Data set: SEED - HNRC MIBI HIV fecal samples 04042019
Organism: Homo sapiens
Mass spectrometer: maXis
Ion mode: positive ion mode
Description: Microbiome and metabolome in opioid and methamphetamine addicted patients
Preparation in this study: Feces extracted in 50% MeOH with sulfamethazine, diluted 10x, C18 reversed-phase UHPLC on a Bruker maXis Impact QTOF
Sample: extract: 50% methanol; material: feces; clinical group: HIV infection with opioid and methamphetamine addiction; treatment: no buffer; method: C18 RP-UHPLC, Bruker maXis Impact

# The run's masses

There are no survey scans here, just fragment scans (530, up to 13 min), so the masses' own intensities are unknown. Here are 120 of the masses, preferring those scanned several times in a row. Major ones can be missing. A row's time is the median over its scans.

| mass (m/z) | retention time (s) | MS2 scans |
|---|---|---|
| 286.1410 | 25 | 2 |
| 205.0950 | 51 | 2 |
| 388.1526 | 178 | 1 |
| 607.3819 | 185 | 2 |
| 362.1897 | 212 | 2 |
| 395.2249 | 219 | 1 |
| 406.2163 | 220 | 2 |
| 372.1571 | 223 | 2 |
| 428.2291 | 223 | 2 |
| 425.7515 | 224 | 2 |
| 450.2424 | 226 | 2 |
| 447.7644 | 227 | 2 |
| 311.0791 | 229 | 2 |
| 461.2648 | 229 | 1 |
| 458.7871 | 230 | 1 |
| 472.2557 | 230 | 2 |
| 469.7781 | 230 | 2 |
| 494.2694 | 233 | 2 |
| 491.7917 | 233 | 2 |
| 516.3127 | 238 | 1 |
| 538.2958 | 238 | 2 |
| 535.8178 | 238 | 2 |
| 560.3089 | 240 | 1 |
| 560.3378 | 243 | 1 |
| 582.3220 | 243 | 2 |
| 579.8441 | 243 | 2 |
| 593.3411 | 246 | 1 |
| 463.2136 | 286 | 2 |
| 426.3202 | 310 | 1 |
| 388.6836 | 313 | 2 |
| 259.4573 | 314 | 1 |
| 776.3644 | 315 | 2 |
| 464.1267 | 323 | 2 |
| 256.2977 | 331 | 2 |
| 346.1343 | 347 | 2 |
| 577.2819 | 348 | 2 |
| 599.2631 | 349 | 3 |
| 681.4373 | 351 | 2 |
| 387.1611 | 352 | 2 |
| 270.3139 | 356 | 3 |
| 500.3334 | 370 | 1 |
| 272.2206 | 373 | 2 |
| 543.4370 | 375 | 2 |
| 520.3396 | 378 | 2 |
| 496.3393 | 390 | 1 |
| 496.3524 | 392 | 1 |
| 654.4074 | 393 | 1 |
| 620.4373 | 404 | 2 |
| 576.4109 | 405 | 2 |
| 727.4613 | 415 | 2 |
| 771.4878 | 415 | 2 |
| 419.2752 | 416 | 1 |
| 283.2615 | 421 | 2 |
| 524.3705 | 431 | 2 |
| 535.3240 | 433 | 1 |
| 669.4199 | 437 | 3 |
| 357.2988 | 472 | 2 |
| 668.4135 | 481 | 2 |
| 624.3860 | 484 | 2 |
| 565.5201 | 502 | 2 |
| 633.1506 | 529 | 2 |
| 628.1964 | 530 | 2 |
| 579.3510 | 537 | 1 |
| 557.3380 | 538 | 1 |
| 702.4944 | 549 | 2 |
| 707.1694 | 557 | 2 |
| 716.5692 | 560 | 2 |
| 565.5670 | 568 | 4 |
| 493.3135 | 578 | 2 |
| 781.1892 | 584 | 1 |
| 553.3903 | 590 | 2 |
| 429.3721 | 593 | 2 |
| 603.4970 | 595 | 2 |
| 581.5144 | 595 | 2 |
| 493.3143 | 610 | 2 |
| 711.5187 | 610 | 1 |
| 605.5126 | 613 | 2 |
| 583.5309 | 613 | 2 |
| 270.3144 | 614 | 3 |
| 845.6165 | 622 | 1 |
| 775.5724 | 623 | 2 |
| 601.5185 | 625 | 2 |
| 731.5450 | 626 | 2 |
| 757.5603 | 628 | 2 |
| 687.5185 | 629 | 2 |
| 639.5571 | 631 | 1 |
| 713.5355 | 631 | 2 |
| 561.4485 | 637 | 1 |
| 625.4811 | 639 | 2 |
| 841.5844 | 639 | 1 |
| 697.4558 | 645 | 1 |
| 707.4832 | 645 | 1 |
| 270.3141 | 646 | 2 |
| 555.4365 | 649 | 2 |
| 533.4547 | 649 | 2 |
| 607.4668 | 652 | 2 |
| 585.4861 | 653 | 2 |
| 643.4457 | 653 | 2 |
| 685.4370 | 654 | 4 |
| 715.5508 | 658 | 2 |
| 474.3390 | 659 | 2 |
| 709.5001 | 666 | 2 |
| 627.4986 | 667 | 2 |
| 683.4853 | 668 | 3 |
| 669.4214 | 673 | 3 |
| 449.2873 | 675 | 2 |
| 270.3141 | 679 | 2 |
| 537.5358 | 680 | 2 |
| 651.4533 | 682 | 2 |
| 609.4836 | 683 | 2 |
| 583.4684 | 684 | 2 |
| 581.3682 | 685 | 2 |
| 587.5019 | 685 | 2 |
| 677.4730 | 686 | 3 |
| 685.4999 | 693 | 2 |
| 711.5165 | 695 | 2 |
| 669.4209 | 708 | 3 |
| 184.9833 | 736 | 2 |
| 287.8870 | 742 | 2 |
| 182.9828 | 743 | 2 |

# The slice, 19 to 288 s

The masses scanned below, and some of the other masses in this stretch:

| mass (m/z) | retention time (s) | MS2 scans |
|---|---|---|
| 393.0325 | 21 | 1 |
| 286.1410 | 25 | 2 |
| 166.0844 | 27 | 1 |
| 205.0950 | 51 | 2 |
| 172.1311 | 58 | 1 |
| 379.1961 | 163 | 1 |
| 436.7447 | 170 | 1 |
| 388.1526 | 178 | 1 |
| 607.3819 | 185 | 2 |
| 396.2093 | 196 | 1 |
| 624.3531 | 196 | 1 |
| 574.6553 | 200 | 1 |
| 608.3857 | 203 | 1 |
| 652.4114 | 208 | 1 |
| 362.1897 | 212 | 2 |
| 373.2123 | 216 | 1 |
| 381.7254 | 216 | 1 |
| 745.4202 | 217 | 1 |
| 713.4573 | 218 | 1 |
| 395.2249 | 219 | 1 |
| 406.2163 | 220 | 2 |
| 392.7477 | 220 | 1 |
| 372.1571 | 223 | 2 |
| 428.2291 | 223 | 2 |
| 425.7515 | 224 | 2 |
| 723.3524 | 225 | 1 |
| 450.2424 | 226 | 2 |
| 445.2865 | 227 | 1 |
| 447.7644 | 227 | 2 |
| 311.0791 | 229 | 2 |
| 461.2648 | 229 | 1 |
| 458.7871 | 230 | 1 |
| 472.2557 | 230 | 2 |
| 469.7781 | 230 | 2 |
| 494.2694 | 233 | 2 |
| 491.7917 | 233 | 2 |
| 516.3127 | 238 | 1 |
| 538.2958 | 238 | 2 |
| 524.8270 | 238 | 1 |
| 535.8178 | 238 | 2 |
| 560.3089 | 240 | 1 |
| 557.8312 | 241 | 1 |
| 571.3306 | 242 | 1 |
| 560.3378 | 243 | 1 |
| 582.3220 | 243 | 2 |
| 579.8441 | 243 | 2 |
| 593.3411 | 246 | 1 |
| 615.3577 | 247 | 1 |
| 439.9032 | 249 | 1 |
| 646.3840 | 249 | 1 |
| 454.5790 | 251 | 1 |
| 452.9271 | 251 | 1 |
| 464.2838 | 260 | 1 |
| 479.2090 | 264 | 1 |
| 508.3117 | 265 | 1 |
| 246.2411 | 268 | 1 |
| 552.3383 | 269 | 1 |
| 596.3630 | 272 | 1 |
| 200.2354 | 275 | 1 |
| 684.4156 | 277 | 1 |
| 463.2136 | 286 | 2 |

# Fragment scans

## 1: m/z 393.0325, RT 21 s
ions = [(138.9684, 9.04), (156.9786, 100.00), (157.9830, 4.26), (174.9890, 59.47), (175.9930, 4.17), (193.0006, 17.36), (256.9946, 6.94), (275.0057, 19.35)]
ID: Ranked ion formulas (unconfirmed): C10H19O12P2+, score 0.19; C12H14N2O11P+, score 0.13; C13H14ClN2O10+, score 0.09.

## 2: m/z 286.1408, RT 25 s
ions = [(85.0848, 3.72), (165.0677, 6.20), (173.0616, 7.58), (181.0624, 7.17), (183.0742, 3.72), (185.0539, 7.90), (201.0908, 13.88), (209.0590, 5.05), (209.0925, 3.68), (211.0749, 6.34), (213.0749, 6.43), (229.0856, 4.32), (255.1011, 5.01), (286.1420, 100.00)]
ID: C17H20NO3+; most likely C17H19NO3 as [M+H]+. No structure assigned. Confidence 0.99. Class: Morphinans.
Peak formulas, by exact mass: 165.0677 = C13H9+ | 181.0624 = C13H9O+ | 201.0908 = C13H13O2+ (loss of C4H7NO) | 209.0590 = C14H9O2+ | 209.0925 = C15H13O+ (loss of C2H7NO2) | 211.0749 = C14H11O2+ (loss of C3H9NO) | 229.0856 = C14H13O3+ (loss of C3H7N) | 255.1011 = C16H15O3+ (loss of CH5N) | 286.1420 = precursor
Structure candidates for C17H19NO3 [M+H]+, most likely first: CN1CCC2Cc3ccc(O)c4c3C13C2C=CC(O)C3O4: 0.11 | CN1CCC23c4c5ccc(O)c4CC1C2C=CC(O)C3O5: 0.07 | CN1CCC23c4c5ccc(O)c4OC2C=CC(O)C3C1C5: 0.06 | CC1C2C=CC(O)C3Oc4c(O)ccc5c4C23CC5N1C: 0.06 | none of these: 0.70

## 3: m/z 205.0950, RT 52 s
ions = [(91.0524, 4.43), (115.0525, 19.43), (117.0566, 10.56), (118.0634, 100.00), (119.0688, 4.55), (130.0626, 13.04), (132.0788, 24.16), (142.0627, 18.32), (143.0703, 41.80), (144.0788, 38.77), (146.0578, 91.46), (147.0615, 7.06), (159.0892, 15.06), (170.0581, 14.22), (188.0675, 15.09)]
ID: [M+H]+ of C11H12N2O2, probably Tryptophan, NC(Cc1c[nH]c2ccccc12)C(=O)O. Confidence 0.72. Class: Indoles and derivatives.
Peak formulas, by exact mass: 91.0524 = C7H7+ | 115.0525 = C9H7+ (loss of C2H6N2O2) | 118.0634 = C8H8N+ (piece *c1c[nH]c2ccccc12) | 130.0626 = C9H8N+ indolylmethyl (quinolinium) | 132.0788 = C9H10N+ (piece *Cc1c[nH]c2ccccc12) | 142.0627 = C10H8N+ (loss of CH5NO2) | 144.0788 = C10H10N+ (loss of CH3NO2) | 146.0578 = C9H8NO+ (loss of C2H5NO) | 159.0892 = C10H11N2+ tryptophan immonium | 170.0581 = C11H8NO+ (loss of H2O + NH3) | 188.0675 = C11H10NO2+ (loss of NH3)
Structure candidates for C11H12N2O2 [M+H]+, most likely first: Tryptophan, NC(Cc1c[nH]c2ccccc12)C(=O)O: 0.72 | none of these: 0.28

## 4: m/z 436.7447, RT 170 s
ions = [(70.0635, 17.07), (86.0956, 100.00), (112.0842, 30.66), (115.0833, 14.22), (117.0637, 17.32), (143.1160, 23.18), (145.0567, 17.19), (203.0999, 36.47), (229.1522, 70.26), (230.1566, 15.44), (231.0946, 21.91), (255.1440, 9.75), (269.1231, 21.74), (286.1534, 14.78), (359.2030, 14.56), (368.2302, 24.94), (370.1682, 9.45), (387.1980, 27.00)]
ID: Low-mass fragments fit 86.0956 C5H12N+, 70.0635 C4H8N+.

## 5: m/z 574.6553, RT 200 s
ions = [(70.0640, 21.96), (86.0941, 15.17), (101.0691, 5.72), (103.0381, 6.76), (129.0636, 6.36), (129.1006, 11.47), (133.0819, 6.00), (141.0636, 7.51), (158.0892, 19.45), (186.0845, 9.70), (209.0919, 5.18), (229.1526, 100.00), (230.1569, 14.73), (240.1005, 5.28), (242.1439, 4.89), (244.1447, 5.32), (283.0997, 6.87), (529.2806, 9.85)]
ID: Low-mass fragments fit 101.0691 C4H9N2O+, 86.0941 C5H12N+, 70.0640 C4H8N+.

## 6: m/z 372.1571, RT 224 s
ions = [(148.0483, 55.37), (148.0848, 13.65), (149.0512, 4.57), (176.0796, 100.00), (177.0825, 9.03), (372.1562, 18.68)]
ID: Level 2: Trazodone | C19H22ClN5O | [M+H]+ | O=c1n(CCCN2CCN(c3cccc(Cl)c3)CC2)nc2ccccn12. Belongs to Organoheterocyclic compounds > Diazinanes.
Peak formulas, by exact mass: 148.0483 = C7H6N3O+ (piece *Cn1nc2ccccn2c1=O) | 148.0848 = C8H10N3+ | 176.0796 = C9H10N3O+ (piece *CCCn1nc2ccccn2c1=O) | 372.1562 = precursor

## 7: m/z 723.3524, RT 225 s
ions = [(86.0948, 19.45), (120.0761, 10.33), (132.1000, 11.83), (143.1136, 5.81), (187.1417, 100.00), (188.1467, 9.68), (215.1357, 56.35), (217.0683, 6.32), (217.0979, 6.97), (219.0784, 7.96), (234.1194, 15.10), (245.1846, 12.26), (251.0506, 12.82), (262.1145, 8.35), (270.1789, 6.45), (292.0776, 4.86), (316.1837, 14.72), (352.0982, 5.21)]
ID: Low-mass fragments fit 86.0948 C5H12N+.

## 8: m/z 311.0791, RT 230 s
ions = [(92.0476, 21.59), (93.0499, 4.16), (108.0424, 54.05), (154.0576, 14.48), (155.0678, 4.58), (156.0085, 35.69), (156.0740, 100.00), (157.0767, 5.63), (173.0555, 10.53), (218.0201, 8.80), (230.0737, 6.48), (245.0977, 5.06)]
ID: Neutral formula C12H14N4O4S ([M+H]+); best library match Sulfadimethoxine, SMILES COc1cc(NS(=O)(=O)c2ccc(N)cc2)nc(OC)n1. Ambiguous: Sulfadoxine (COc1ncnc(NS(=O)(=O)c2ccc(N)cc2)c1OC) fits too. Compound class: Benzenoids / Benzene and substituted derivatives.
Peak formulas, by exact mass: 92.0476 = C6H6N+ | 108.0424 = C6H6NO+ | 155.0678 = C8H11O3+ | 156.0740 = C6H10N3O2+ | 173.0555 = C6H9N2O4+ | 218.0201 = C6H8N3O4S+ (loss of C6H7N)

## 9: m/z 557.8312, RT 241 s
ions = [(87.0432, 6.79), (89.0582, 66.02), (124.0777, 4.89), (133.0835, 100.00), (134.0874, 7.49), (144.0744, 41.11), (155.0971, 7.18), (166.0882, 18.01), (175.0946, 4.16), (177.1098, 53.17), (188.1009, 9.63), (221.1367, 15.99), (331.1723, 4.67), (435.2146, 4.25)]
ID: Low-mass fragments fit 89.0582 C4H9O2+, 87.0432 C4H7O2+.

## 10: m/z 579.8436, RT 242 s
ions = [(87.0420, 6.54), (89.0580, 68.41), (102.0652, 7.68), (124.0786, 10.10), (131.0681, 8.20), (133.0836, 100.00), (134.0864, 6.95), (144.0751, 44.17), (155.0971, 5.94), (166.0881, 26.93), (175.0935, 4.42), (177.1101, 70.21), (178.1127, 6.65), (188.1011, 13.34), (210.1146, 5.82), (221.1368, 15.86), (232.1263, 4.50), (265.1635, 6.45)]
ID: Low-mass fragments fit 89.0580 C4H9O2+, 87.0420 C4H7O2+.

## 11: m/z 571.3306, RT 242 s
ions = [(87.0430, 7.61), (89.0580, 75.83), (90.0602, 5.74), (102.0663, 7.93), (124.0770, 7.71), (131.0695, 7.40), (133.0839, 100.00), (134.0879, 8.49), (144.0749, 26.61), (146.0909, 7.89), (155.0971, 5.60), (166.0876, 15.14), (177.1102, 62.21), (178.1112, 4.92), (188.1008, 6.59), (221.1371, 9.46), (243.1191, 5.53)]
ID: Ion formula probably C26H51O13+. This spectrum alone may not be enough to confirm it. Confidence 0.54.
Peak formulas, by exact mass: 87.0430 = C4H7O2+ | 89.0580 = C4H9O2+ | 131.0695 = C6H11O3+ | 133.0839 = C6H13O3+ | 177.1102 = C8H17O4+ | 221.1371 = C10H21O5+ | 243.1191 = C12H19O5+

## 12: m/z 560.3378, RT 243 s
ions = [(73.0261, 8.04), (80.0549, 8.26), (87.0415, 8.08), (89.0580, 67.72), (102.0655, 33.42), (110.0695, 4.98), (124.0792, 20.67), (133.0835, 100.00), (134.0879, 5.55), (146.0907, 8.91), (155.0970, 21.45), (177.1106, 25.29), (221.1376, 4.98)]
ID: Low-mass fragments fit 89.0580 C4H9O2+, 87.0415 C4H7O2+, 73.0261 C3H5O2+.

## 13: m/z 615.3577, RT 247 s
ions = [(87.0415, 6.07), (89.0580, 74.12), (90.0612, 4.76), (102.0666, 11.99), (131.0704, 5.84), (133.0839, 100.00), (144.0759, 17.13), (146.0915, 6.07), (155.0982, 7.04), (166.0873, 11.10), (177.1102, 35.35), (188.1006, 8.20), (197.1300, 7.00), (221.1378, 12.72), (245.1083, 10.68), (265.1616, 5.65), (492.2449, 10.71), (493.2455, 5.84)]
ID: Low-mass fragments fit 89.0580 C4H9O2+, 87.0415 C4H7O2+.

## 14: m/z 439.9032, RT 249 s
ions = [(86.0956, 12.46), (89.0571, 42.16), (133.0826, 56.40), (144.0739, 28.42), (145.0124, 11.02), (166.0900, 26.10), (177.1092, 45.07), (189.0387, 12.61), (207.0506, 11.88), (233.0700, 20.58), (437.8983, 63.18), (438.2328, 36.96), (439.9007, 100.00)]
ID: Low-mass fragments fit 144.0739 C5H10N3O2+, 89.0571 C4H9O2+, 86.0956 C5H12N+.

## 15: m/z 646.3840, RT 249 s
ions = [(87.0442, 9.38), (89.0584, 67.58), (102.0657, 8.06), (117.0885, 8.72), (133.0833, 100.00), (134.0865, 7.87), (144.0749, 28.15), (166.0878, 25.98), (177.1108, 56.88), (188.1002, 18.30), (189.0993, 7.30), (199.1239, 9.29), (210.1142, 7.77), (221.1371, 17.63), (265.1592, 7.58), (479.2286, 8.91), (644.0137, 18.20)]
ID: Ion formula probably C32H56NO12+. This spectrum alone may not be enough to confirm it. Confidence 0.66.
Peak formulas, by exact mass: 87.0442 = C4H7O2+ | 89.0584 = C4H9O2+ | 117.0885 = C6H13O2+ | 133.0833 = C6H13O3+ | 177.1108 = C8H17O4+ | 221.1371 = C10H21O5+ | 265.1592 = C12H25O6+

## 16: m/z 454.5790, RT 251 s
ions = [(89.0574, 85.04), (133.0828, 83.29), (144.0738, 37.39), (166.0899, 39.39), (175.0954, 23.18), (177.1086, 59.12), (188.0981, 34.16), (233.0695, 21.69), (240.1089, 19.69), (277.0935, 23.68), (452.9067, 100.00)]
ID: Low-mass fragments fit 144.0738 C5H10N3O2+, 89.0574 C4H9O2+.

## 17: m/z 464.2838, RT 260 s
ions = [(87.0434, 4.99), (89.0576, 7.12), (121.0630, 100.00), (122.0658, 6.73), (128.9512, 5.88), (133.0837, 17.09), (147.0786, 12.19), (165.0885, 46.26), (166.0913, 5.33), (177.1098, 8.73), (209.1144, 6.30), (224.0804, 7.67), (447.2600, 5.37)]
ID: [M+NH4]+ of C22H38O9; best candidate, uncertain: OCCOCCOCCOCCOCCOCCOCCOCCOc1ccccc1. Confidence 0.65. Class: Phenol ethers.
Peak formulas, by exact mass: 87.0434 = C4H7O2+ | 89.0576 = C4H9O2+ | 121.0630 = C8H9O+ | 133.0837 = C6H13O3+ | 147.0786 = C10H11O+ | 165.0885 = C10H13O2+ | 177.1098 = C8H17O4+ | 209.1144 = C12H17O3+
Structure candidates for C22H38O9 [M+NH4]+, most likely first: OCCOCCOCCOCCOCCOCCOCCOCCOc1ccccc1: 0.65 | none of these: 0.35

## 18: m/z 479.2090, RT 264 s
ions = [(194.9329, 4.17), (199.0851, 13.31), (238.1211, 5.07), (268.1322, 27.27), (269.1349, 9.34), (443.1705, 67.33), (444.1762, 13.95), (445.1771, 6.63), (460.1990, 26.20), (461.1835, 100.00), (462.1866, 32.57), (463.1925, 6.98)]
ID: Ion formula C28H32ClN2O3+; adduct and structure open. A better scan would help confirm this. Some main peaks are unassigned, so the spectrum may be mixed.

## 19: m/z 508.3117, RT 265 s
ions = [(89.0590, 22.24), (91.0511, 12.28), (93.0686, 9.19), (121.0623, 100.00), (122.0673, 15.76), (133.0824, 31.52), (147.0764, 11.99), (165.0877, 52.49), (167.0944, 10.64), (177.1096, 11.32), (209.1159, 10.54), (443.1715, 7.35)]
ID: [M+NH4]+ of C24H42O10, probably OCCOCCOCCOCCOCCOCCOCCOCCOCCOc1ccccc1. Confidence 0.75. Class: Phenol ethers.
Peak formulas, by exact mass: 89.0590 = C4H9O2+ (piece *CCOCCO) | 93.0686 = C7H9+ | 121.0623 = C8H9O+ (piece *CCOc1ccccc1) | 165.0877 = C10H13O2+ (piece *CCOCCOc1ccccc1) | 177.1096 = C8H17O4+ (piece *CCOCCOCCOCCO) | 209.1159 = C12H17O3+ (piece *CCOCCOCCOc1ccccc1)
Structure candidates for C24H42O10 [M+NH4]+, most likely first: OCCOCCOCCOCCOCCOCCOCCOCCOCCOc1ccccc1: 0.75 | none of these: 0.25

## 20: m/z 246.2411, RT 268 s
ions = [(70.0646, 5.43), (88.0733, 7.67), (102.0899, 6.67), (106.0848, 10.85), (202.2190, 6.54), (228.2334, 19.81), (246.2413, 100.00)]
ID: Ion formula C14H32NO2+; adduct and structure open. Confidence 1.00.
Peak formulas, by exact mass: 70.0646 = C4H8N+ | 88.0733 = C4H10NO+ | 102.0899 = C5H12NO+ | 106.0848 = C4H12NO2+ | 246.2413 = precursor
Structure candidates, most likely first: 2-[decyl(2-hydroxyethyl)amino]ethanol, CCCCCCCCCCN(CCO)CCO as [M+H]+: 0.43 | Myristic acid, CCCCCCCCCCCCCC(=O)O as [M+NH4]+: 0.12 | none of these: 0.45

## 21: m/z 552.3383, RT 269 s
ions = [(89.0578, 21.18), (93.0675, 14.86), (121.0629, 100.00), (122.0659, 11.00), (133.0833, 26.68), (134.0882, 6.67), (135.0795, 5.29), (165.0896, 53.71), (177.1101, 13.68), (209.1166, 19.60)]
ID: [M+NH4]+ of C26H46O11, probably OCCOCCOCCOCCOCCOCCOCCOCCOCCOCCOc1ccccc1. Confidence 0.72. Class: Phenol ethers.
Peak formulas, by exact mass: 89.0578 = C4H9O2+ (piece *CCOCCO) | 93.0675 = C7H9+ | 121.0629 = C8H9O+ (piece *CCOc1ccccc1) | 133.0833 = C6H13O3+ (piece *CCOCCOCCO) | 135.0795 = C9H11O+ | 165.0896 = C10H13O2+ (piece *CCOCCOc1ccccc1) | 177.1101 = C8H17O4+ (piece *CCOCCOCCOCCO) | 209.1166 = C12H17O3+ (piece *CCOCCOCCOc1ccccc1)
Structure candidates for C26H46O11 [M+NH4]+, most likely first: OCCOCCOCCOCCOCCOCCOCCOCCOCCOCCOc1ccccc1: 0.72 | none of these: 0.28

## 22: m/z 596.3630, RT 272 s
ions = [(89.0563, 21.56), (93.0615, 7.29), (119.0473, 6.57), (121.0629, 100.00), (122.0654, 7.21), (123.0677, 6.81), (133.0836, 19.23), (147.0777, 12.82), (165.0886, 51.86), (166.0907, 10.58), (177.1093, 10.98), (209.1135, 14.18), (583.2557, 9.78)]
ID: [M+NH4]+ of C28H50O12, probably OCCOCCOCCOCCOCCOCCOCCOCCOCCOCCOCCOc1ccccc1. Confidence 0.74. Class: Phenol ethers.
Peak formulas, by exact mass: 119.0473 = C8H7O+ | 121.0629 = C8H9O+ (piece *CCOc1ccccc1) | 133.0836 = C6H13O3+ (piece *CCOCCOCCO) | 147.0777 = C10H11O+ | 165.0886 = C10H13O2+ (piece *CCOCCOc1ccccc1) | 177.1093 = C8H17O4+ (piece *CCOCCOCCOCCO) | 209.1135 = C12H17O3+ (piece *CCOCCOCCOc1ccccc1)
Structure candidates for C28H50O12 [M+NH4]+, most likely first: OCCOCCOCCOCCOCCOCCOCCOCCOCCOCCOCCOc1ccccc1: 0.74 | none of these: 0.26

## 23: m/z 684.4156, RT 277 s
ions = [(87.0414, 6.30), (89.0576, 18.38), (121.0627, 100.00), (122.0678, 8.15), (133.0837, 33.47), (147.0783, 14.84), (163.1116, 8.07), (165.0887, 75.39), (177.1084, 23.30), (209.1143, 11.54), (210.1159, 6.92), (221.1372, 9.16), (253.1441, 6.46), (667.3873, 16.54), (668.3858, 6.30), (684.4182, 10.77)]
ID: [M+NH4]+ of C32H58O14; best candidate, uncertain: OCCOCCOCCOCCOCCOCCOCCOCCOCCOCCOCCOCCOCCOc1ccccc1. Confidence 0.57. Class: Phenol ethers.
Peak formulas, by exact mass: 87.0414 = C4H7O2+ | 89.0576 = C4H9O2+ | 121.0627 = C8H9O+ | 133.0837 = C6H13O3+ | 147.0783 = C10H11O+ | 163.1116 = C11H15O+ | 165.0887 = C10H13O2+ | 177.1084 = C8H17O4+ | 209.1143 = C12H17O3+ | 221.1372 = C10H21O5+ | 667.3873 = C32H59O14+ (loss of NH3) | 668.3858 = C31H58NO14+ (loss of CH4)
Structure candidates for C32H58O14 [M+NH4]+, most likely first: OCCOCCOCCOCCOCCOCCOCCOCCOCCOCCOCCOCCOCCOc1ccccc1: 0.57 | none of these: 0.43

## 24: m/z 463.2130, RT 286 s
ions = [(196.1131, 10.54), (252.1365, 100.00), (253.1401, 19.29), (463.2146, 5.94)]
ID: desmethyl loperamide, CNC(=O)C(CCN1CCC(O)(c2ccc(Cl)cc2)CC1)(c1ccccc1)c1ccccc1; C28H31ClN2O2, [M+H]+. No standard was run. Confidence 0.99. Class: Benzene and substituted derivatives.
Peak formulas, by exact mass: 252.1365 = C17H18NO+ (piece *CCC(C(=O)NC)(c1ccccc1)c1ccccc1) | 463.2146 = precursor
Structure candidates for C28H31ClN2O2 [M+H]+, most likely first: desmethyl loperamide, CNC(=O)C(CCN1CCC(O)(c2ccc(Cl)cc2)CC1)(c1ccccc1)c1ccccc1: 0.99 | none of these: 0.01

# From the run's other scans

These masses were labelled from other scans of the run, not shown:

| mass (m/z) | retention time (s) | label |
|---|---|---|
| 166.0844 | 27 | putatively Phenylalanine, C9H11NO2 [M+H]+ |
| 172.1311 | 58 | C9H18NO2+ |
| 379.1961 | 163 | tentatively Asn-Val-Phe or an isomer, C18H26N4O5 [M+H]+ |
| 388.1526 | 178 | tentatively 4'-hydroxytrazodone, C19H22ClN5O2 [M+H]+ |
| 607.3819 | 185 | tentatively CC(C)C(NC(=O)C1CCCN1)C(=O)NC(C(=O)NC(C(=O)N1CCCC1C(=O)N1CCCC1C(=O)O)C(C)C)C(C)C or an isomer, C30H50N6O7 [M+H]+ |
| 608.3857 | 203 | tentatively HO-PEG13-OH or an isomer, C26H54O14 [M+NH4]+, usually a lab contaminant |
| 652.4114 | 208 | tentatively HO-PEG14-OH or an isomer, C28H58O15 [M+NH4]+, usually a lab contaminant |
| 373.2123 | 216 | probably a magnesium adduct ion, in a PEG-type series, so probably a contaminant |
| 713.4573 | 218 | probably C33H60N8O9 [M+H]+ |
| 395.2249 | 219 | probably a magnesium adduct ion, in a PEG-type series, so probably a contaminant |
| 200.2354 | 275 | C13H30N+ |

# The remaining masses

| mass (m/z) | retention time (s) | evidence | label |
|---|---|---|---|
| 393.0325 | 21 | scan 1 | not assigned |
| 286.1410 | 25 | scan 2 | probably C17H19NO3 [M+H]+ |
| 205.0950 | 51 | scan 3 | likely Tryptophan, C11H12N2O2 [M+H]+ |
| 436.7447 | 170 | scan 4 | not assigned |
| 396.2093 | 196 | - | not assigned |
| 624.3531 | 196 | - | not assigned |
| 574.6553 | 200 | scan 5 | not assigned |
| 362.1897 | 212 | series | probably a PEG-type polymer or detergent, in a series with steps of C2H4O |
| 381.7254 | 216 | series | probably a PEG-type polymer or detergent, in a series with steps of C2H4O |
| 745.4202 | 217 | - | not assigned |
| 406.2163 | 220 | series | probably a PEG-type polymer or detergent, in a series with steps of C2H4O |
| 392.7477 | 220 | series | probably a PEG-type polymer or detergent, in a series with steps of C2H4O |
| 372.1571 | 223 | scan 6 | putatively Trazodone, C19H22ClN5O [M+H]+ |
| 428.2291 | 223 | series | probably a PEG-type polymer or detergent, in a series with steps of C2H4O |
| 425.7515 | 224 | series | probably a PEG-type polymer or detergent, in a series with steps of C2H4O |
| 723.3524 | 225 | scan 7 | not assigned |
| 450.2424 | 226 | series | probably a PEG-type polymer or detergent, in a series with steps of C2H4O |
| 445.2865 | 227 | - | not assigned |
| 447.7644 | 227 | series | probably a PEG-type polymer or detergent, in a series with steps of C2H4O |
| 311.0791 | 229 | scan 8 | putatively Sulfadimethoxine or an isomer, C12H14N4O4S [M+H]+, often an added standard |
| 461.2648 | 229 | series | probably a PEG-type polymer or detergent, in a series with steps of C2H4O |
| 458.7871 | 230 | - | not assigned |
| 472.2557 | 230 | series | probably a PEG-type polymer or detergent, in a series with steps of C2H4O |
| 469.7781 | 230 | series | probably a PEG-type polymer or detergent, in a series with steps of C2H4O |
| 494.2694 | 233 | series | probably a PEG-type polymer or detergent, in a series with steps of C2H4O |
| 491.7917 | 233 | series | probably a PEG-type polymer or detergent, in a series with steps of C2H4O |
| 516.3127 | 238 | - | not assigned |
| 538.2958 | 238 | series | probably a PEG-type polymer or detergent, in a series with steps of C2H4O |
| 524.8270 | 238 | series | probably a PEG-type polymer or detergent, in a series with steps of C2H4O |
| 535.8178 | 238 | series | probably a PEG-type polymer or detergent, in a series with steps of C2H4O |
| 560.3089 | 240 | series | probably a PEG-type polymer or detergent, in a series with steps of C2H4O |
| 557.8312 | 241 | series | probably a PEG-type polymer or detergent, in a series with steps of C2H4O |
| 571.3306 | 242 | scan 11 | tentatively C26H51O13+, in a PEG-type series, so probably a contaminant |
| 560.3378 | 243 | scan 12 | not assigned |
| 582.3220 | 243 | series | probably a PEG-type polymer or detergent, in a series with steps of C2H4O |
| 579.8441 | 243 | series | probably a PEG-type polymer or detergent, in a series with steps of C2H4O |
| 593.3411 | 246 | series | probably a PEG-type polymer or detergent, in a series with steps of C2H4O |
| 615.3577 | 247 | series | probably a PEG-type polymer or detergent, in a series with steps of C2H4O |
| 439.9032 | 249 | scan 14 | not assigned |
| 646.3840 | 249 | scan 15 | tentatively C32H56NO12+ |
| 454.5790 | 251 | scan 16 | not assigned |
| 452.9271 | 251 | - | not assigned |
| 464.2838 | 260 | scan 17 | tentatively OCCOCCOCCOCCOCCOCCOCCOCCOc1ccccc1, C22H38O9 [M+NH4]+, usually a lab contaminant |
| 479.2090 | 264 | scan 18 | probably C28H32ClN2O3+ (the spectrum may be mixed) |
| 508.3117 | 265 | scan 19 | likely OCCOCCOCCOCCOCCOCCOCCOCCOCCOc1ccccc1, C24H42O10 [M+NH4]+, usually a lab contaminant |
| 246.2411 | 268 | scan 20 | C14H32NO2+ |
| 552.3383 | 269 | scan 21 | likely OCCOCCOCCOCCOCCOCCOCCOCCOCCOCCOc1ccccc1, C26H46O11 [M+NH4]+, usually a lab contaminant |
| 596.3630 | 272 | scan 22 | likely OCCOCCOCCOCCOCCOCCOCCOCCOCCOCCOCCOc1ccccc1, C28H50O12 [M+NH4]+, usually a lab contaminant |
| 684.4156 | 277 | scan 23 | tentatively OCCOCCOCCOCCOCCOCCOCCOCCOCCOCCOCCOCCOCCOc1ccccc1, C32H58O14 [M+NH4]+, usually a lab contaminant |
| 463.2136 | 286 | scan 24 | desmethyl loperamide, C28H31ClN2O2 [M+H]+ |